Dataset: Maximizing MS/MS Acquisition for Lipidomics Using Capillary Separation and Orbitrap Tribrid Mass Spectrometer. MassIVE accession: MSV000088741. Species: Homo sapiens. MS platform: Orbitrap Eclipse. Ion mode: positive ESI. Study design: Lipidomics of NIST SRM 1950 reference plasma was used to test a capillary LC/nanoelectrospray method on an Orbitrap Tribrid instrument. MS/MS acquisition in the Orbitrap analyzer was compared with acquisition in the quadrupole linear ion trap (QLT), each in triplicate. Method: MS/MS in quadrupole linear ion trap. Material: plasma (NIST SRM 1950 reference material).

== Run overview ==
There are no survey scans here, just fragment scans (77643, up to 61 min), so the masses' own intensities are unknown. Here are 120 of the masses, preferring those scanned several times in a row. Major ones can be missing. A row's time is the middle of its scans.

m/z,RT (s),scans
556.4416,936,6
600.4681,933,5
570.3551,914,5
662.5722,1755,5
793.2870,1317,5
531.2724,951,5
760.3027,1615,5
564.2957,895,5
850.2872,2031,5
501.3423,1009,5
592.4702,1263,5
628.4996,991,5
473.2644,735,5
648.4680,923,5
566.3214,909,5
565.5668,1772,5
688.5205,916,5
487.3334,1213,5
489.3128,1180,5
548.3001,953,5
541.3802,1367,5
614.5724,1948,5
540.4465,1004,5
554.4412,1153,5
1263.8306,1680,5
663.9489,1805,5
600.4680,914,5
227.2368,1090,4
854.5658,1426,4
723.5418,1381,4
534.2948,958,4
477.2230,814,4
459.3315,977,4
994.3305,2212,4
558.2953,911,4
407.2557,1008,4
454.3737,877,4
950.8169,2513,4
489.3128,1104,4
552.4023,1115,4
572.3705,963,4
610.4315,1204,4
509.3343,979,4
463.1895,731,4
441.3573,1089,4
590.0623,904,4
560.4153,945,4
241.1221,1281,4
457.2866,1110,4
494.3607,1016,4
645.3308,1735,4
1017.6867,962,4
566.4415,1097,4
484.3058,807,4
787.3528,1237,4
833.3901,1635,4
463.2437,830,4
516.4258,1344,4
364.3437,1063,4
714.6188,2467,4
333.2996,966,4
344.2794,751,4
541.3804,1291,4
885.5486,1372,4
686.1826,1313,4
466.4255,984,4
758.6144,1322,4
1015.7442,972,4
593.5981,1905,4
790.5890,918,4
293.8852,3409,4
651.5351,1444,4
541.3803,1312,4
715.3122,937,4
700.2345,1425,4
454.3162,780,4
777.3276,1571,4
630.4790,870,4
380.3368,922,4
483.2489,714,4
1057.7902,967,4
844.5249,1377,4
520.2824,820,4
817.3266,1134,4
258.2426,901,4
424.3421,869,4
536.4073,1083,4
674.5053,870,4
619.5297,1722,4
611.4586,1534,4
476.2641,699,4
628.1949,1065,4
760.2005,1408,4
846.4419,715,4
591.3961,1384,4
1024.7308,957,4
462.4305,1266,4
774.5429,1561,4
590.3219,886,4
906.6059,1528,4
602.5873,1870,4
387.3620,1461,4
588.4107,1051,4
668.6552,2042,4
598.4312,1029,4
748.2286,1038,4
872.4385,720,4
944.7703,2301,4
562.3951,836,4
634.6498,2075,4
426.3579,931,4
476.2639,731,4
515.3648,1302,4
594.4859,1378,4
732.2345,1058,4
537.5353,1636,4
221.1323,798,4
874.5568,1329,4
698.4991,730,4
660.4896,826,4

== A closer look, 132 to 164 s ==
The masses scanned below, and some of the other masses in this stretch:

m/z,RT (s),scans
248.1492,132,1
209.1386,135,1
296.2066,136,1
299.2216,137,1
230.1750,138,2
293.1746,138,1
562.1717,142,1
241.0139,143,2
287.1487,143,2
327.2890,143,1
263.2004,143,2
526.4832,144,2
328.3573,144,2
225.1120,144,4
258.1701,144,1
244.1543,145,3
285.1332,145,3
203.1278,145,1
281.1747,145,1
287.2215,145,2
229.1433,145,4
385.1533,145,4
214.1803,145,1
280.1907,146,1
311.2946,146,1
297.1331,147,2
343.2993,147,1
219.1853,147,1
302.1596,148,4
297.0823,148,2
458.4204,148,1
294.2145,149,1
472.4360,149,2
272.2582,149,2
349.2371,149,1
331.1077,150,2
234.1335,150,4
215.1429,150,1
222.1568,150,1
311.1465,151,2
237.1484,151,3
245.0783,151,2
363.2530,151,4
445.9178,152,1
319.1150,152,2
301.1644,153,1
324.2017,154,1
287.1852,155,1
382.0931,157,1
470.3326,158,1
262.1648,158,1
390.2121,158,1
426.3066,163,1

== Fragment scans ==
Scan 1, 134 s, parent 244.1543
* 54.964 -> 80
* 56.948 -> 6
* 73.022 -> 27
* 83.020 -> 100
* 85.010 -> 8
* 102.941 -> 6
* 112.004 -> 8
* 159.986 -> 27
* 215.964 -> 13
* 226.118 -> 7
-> Best ion formula, uncertain: C12H22NO4+. Some main peaks are unassigned, so the spectrum may be mixed.

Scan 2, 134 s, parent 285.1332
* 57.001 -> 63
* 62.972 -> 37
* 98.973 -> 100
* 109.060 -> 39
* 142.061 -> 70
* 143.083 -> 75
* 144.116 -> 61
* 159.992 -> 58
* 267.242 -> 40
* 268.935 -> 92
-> No confident formula. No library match.

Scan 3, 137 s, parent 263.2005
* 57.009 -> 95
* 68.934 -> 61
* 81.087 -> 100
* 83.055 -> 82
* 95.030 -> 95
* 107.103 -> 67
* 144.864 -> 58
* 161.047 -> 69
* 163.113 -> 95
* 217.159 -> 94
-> Best ion formula, uncertain: C17H27O2+. Some main peaks are unassigned, so the spectrum may be mixed.

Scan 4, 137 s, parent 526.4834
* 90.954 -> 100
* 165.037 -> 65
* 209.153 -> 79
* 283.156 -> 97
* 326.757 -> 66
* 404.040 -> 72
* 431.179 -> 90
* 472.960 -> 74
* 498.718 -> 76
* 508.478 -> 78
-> Best ion formula, uncertain: C32H64NO4+. A better scan would help confirm this. Some main peaks are unassigned, so the spectrum may be mixed.

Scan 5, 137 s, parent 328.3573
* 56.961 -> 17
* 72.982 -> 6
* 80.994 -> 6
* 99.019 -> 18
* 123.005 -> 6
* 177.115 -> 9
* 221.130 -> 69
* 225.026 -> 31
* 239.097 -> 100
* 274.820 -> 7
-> No confident formula. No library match.

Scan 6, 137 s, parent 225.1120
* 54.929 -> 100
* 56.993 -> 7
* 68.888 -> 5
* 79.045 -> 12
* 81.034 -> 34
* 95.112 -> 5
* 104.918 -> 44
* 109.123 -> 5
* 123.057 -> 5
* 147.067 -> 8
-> Composition C12H17O4+; not identified further. A better scan would help confirm this.

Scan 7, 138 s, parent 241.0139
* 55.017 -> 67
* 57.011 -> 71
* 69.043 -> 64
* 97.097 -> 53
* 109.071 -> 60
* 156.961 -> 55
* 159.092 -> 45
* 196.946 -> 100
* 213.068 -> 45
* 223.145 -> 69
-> No confident formula. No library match.

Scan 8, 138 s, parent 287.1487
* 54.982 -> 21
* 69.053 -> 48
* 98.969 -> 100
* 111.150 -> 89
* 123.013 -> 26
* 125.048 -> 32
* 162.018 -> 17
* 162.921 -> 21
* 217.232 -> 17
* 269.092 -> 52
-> No confident formula. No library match.

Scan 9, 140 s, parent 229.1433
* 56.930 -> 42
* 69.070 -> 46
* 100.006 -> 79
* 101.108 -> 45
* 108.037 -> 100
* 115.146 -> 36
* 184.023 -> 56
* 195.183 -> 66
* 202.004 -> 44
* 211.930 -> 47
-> No confident formula. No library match.

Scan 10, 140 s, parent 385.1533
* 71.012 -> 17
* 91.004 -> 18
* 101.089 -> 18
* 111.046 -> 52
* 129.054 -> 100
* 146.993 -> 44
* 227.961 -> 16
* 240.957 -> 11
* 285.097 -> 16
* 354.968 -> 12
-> No confident formula. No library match.

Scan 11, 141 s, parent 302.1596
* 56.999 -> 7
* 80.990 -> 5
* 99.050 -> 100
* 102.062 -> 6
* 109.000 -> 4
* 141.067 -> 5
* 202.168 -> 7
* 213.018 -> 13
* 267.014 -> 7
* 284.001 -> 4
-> Composition C14H24NO6+; not identified further. A better scan would help confirm this. Some main peaks are unassigned, so the spectrum may be mixed.

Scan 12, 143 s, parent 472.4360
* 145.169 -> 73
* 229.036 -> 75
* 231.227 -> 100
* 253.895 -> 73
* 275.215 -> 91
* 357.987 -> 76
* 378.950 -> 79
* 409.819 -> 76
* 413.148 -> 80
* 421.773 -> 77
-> Best ion formula, uncertain: C28H58NO4+. Some main peaks are unassigned, so the spectrum may be mixed.

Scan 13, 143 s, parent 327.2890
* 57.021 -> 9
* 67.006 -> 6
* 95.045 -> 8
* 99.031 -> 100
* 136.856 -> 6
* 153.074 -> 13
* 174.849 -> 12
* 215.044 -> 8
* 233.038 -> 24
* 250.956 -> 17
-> Best ion formula, uncertain: C20H39O3+. This spectrum alone may not be enough to confirm it.

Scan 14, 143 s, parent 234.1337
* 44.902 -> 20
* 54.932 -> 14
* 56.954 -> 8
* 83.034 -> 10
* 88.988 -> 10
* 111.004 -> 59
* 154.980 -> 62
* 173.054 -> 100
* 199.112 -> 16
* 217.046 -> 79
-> Best ion formula, uncertain: C10H20NO5+. Another ion of the same compound would help confirm this. Some main peaks are unassigned, so the spectrum may be mixed.

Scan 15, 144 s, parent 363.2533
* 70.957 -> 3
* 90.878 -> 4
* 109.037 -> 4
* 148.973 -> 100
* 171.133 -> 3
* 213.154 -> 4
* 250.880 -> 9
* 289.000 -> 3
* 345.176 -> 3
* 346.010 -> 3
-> Composition C22H35O4+; not identified further. A better scan would help confirm this. Some main peaks are unassigned, so the spectrum may be mixed.

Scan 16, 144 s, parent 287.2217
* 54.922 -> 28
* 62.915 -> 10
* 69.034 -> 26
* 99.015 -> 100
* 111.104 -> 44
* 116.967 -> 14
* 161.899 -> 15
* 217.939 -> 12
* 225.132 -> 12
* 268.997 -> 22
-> Best ion formula, uncertain: C16H31O4+. Some main peaks are unassigned, so the spectrum may be mixed.

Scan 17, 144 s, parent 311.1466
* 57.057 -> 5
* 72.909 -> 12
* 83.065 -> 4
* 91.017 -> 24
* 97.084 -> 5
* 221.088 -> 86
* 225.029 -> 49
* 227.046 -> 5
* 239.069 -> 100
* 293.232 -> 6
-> Best ion formula, uncertain: C14H24NaO6+. Another ion of the same compound would help confirm this. Some main peaks are unassigned, so the spectrum may be mixed.

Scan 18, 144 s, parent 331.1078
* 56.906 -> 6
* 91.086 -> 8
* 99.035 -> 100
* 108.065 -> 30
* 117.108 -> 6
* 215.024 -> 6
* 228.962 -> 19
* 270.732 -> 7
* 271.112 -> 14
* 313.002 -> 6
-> No confident formula. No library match.

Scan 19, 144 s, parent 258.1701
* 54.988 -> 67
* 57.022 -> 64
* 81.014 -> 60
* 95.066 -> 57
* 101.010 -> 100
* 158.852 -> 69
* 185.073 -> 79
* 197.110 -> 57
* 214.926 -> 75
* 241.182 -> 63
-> Best ion formula, uncertain: C13H24NO4+. Some main peaks are unassigned, so the spectrum may be mixed.

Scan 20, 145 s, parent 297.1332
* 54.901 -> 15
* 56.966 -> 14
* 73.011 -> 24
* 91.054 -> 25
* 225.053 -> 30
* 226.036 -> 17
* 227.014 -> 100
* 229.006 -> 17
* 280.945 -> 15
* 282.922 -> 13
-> No confident formula. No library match.

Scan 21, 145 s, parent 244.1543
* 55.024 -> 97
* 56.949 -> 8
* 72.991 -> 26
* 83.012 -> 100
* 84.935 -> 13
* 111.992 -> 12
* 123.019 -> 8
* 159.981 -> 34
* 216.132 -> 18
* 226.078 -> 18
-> Best ion formula, uncertain: C12H22NO4+. Some main peaks are unassigned, so the spectrum may be mixed.

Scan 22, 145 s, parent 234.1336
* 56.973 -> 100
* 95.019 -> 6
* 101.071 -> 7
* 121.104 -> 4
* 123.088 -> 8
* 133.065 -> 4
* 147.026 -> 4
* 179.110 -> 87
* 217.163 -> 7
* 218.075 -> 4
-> Best ion formula, uncertain: C10H20NO5+. Another ion of the same compound would help confirm this. Some main peaks are unassigned, so the spectrum may be mixed.

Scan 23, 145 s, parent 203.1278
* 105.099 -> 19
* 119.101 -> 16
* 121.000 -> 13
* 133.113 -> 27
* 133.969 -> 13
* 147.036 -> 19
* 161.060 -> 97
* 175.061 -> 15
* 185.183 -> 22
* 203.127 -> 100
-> Best ion formula, uncertain: C10H19O4+. Possibly formed in the source. Some main peaks are unassigned, so the spectrum may be mixed.

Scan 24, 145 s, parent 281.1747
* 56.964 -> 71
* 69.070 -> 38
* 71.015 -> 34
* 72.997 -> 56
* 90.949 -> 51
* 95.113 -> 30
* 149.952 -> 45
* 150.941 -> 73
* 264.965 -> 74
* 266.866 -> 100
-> Best ion formula, uncertain: C16H25O4+. Some main peaks are unassigned, so the spectrum may be mixed.

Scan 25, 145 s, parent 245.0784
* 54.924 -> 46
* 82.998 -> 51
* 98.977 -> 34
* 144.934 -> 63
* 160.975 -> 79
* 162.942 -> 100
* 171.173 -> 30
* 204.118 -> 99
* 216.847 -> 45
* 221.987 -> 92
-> Best ion formula, uncertain: C12H14NaO4+. A better scan would help confirm this. Some main peaks are unassigned, so the spectrum may be mixed.

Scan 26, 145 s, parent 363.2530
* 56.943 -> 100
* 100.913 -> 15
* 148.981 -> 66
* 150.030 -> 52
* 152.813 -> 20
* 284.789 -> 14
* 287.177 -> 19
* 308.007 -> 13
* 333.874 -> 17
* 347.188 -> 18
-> Best ion formula, uncertain: C22H35O4+. Some main peaks are unassigned, so the spectrum may be mixed.

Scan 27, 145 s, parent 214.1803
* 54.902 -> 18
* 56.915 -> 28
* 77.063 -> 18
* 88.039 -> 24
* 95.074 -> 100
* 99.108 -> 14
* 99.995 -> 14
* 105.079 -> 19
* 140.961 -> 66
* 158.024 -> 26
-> Best ion formula, uncertain: C12H24NO2+.

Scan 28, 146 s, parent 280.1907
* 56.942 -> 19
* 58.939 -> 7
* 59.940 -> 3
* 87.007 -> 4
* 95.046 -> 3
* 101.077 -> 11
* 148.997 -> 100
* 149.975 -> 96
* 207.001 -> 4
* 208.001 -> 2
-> Best ion formula, uncertain: C16H26NO3+. Some main peaks are unassigned, so the spectrum may be mixed.

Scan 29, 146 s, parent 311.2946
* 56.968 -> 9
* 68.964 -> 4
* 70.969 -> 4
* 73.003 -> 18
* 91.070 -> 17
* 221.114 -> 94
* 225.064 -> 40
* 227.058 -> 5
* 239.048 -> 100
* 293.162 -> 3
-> Best ion formula, uncertain: C20H39O2+. Some main peaks are unassigned, so the spectrum may be mixed.

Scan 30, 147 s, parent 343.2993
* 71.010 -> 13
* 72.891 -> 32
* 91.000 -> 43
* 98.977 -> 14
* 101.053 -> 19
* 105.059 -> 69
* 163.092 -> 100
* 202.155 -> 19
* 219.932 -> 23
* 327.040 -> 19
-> No confident formula. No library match.

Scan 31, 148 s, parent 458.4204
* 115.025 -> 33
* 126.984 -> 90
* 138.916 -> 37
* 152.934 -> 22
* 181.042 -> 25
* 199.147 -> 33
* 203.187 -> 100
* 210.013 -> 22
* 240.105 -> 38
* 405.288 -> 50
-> Best ion formula, uncertain: C27H56NO4+. Some main peaks are unassigned, so the spectrum may be mixed.

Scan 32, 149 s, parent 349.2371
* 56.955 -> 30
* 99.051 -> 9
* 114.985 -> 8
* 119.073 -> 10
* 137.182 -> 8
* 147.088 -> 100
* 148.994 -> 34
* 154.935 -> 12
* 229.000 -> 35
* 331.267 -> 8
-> Best ion formula, uncertain: C21H33O4+. A better scan would help confirm this. Some main peaks are unassigned, so the spectrum may be mixed.

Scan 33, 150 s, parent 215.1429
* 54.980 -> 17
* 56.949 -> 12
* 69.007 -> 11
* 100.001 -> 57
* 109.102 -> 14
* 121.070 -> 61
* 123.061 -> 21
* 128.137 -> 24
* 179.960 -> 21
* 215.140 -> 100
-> No confident formula. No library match.

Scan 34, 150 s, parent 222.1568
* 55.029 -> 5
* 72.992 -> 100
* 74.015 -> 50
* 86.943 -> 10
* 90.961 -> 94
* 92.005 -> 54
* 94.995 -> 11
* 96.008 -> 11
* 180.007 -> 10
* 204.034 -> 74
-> No confident formula. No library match.

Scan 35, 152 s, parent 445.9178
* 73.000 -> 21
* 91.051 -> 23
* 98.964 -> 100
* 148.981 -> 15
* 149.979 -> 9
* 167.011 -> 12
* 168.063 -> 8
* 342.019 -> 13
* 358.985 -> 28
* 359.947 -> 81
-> Reads as inorganic or metal-containing ion.

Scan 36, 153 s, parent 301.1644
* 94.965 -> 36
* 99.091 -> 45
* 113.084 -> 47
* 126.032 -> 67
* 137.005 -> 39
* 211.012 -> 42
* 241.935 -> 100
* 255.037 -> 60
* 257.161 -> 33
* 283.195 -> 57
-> No confident formula. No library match.

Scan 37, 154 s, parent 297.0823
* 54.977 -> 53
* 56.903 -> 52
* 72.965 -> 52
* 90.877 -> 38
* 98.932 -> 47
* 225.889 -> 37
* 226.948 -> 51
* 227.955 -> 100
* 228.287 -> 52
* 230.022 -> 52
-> No confident formula. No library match.

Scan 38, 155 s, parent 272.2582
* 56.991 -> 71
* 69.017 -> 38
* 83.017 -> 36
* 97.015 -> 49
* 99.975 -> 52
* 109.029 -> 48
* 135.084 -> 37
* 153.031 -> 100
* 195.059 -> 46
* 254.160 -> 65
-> Best ion formula, uncertain: C16H34NO2+. Some main peaks are unassigned, so the spectrum may be mixed.

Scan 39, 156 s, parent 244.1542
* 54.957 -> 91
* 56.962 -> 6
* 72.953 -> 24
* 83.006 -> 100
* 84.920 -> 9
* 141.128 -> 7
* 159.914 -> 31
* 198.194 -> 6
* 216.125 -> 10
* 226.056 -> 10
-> Best ion formula, uncertain: C12H22NO4+. A better scan would help confirm this. Some main peaks are unassigned, so the spectrum may be mixed.

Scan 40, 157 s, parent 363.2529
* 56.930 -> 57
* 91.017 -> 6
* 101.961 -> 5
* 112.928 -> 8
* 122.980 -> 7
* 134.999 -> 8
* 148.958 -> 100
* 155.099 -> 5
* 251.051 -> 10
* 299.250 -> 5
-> Best ion formula, uncertain: C22H35O4+. Some main peaks are unassigned, so the spectrum may be mixed.

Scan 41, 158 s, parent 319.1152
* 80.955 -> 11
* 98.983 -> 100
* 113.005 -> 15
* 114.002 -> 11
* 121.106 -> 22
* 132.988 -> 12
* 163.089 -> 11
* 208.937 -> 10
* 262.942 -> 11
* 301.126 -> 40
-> Best ion formula, uncertain: C15H20NaO6+.

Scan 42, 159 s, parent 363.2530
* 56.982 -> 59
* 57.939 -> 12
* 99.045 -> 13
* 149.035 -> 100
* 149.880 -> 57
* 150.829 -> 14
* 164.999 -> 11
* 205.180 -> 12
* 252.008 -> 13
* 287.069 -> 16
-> Best ion formula, uncertain: C22H35O4+. Some main peaks are unassigned, so the spectrum may be mixed.

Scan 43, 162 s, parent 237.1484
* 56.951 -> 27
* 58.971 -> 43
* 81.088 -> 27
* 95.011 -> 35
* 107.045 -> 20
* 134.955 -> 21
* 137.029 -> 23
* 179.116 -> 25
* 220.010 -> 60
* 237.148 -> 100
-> Best ion formula, uncertain: C14H21O3+. A better scan would help confirm this. Some main peaks are unassigned, so the spectrum may be mixed.

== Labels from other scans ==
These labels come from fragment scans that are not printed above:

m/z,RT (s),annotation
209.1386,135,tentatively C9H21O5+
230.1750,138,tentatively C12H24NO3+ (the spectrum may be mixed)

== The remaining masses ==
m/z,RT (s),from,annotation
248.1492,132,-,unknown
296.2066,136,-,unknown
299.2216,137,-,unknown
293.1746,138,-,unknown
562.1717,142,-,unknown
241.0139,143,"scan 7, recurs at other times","unknown (perhaps background, or a peak's tail)"
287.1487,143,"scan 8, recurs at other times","unknown (perhaps background, or a peak's tail)"
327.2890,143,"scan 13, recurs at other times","tentatively C20H39O3+ (perhaps background, or a peak's tail)"
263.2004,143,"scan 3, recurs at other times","tentatively C17H27O2+ (the spectrum may be mixed) (perhaps background, or a peak's tail)"
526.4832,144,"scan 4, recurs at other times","tentatively C32H64NO4+ (the spectrum may be mixed) (perhaps background, or a peak's tail)"
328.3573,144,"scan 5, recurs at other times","unknown (perhaps background, or a peak's tail)"
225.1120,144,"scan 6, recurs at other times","probably C12H17O4+ (perhaps background, or a peak's tail)"
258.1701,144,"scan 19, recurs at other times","tentatively C13H24NO4+ (the spectrum may be mixed) (perhaps background, or a peak's tail)"
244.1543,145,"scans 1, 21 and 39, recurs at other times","tentatively C12H22NO4+ (the spectrum may be mixed) (perhaps background, or a peak's tail)"
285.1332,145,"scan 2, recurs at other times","unknown (perhaps background, or a peak's tail)"
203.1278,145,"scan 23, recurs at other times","tentatively C10H19O4+ (the spectrum may be mixed) (perhaps background, or a peak's tail)"
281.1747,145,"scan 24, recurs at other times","tentatively C16H25O4+ (the spectrum may be mixed) (perhaps background, or a peak's tail)"
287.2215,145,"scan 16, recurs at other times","tentatively C16H31O4+ (the spectrum may be mixed) (perhaps background, or a peak's tail)"
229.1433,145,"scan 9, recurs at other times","unknown (perhaps background, or a peak's tail)"
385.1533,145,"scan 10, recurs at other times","unknown (perhaps background, or a peak's tail)"
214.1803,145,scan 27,tentatively C12H24NO2+
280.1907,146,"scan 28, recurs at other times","tentatively C16H26NO3+ (the spectrum may be mixed) (perhaps background, or a peak's tail)"
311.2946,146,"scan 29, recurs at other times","tentatively C20H39O2+ (the spectrum may be mixed) (perhaps background, or a peak's tail)"
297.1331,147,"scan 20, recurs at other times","unknown (perhaps background, or a peak's tail)"
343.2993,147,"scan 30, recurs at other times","unknown (perhaps background, or a peak's tail)"
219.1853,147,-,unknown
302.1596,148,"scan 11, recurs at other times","probably C14H24NO6+ (the spectrum may be mixed) (perhaps background, or a peak's tail)"
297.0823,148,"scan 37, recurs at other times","unknown (perhaps background, or a peak's tail)"
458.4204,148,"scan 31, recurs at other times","tentatively C27H56NO4+ (the spectrum may be mixed) (perhaps background, or a peak's tail)"
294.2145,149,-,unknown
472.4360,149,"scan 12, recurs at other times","tentatively C28H58NO4+ (the spectrum may be mixed) (perhaps background, or a peak's tail)"
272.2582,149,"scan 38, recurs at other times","tentatively C16H34NO2+ (the spectrum may be mixed) (perhaps background, or a peak's tail)"
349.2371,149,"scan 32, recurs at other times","tentatively C21H33O4+ (the spectrum may be mixed) (perhaps background, or a peak's tail)"
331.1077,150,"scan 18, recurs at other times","unknown (perhaps background, or a peak's tail)"
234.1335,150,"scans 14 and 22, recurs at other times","tentatively C10H20NO5+ (the spectrum may be mixed) (perhaps background, or a peak's tail)"
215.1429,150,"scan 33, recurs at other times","unknown (perhaps background, or a peak's tail)"
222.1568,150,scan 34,unknown
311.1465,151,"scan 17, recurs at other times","tentatively C14H24NaO6+ (the spectrum may be mixed) (perhaps background, or a peak's tail)"
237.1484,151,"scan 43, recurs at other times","tentatively C14H21O3+ (the spectrum may be mixed) (perhaps background, or a peak's tail)"
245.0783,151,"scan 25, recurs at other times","tentatively C12H14NaO4+ (the spectrum may be mixed) (perhaps background, or a peak's tail)"
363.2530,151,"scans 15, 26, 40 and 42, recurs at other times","probably C22H35O4+ (the spectrum may be mixed) (perhaps background, or a peak's tail)"
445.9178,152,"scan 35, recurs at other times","probably an inorganic or metal-containing ion (perhaps background, or a peak's tail)"
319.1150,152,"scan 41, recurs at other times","tentatively C15H20NaO6+ (perhaps background, or a peak's tail)"
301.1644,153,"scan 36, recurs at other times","unknown (perhaps background, or a peak's tail)"
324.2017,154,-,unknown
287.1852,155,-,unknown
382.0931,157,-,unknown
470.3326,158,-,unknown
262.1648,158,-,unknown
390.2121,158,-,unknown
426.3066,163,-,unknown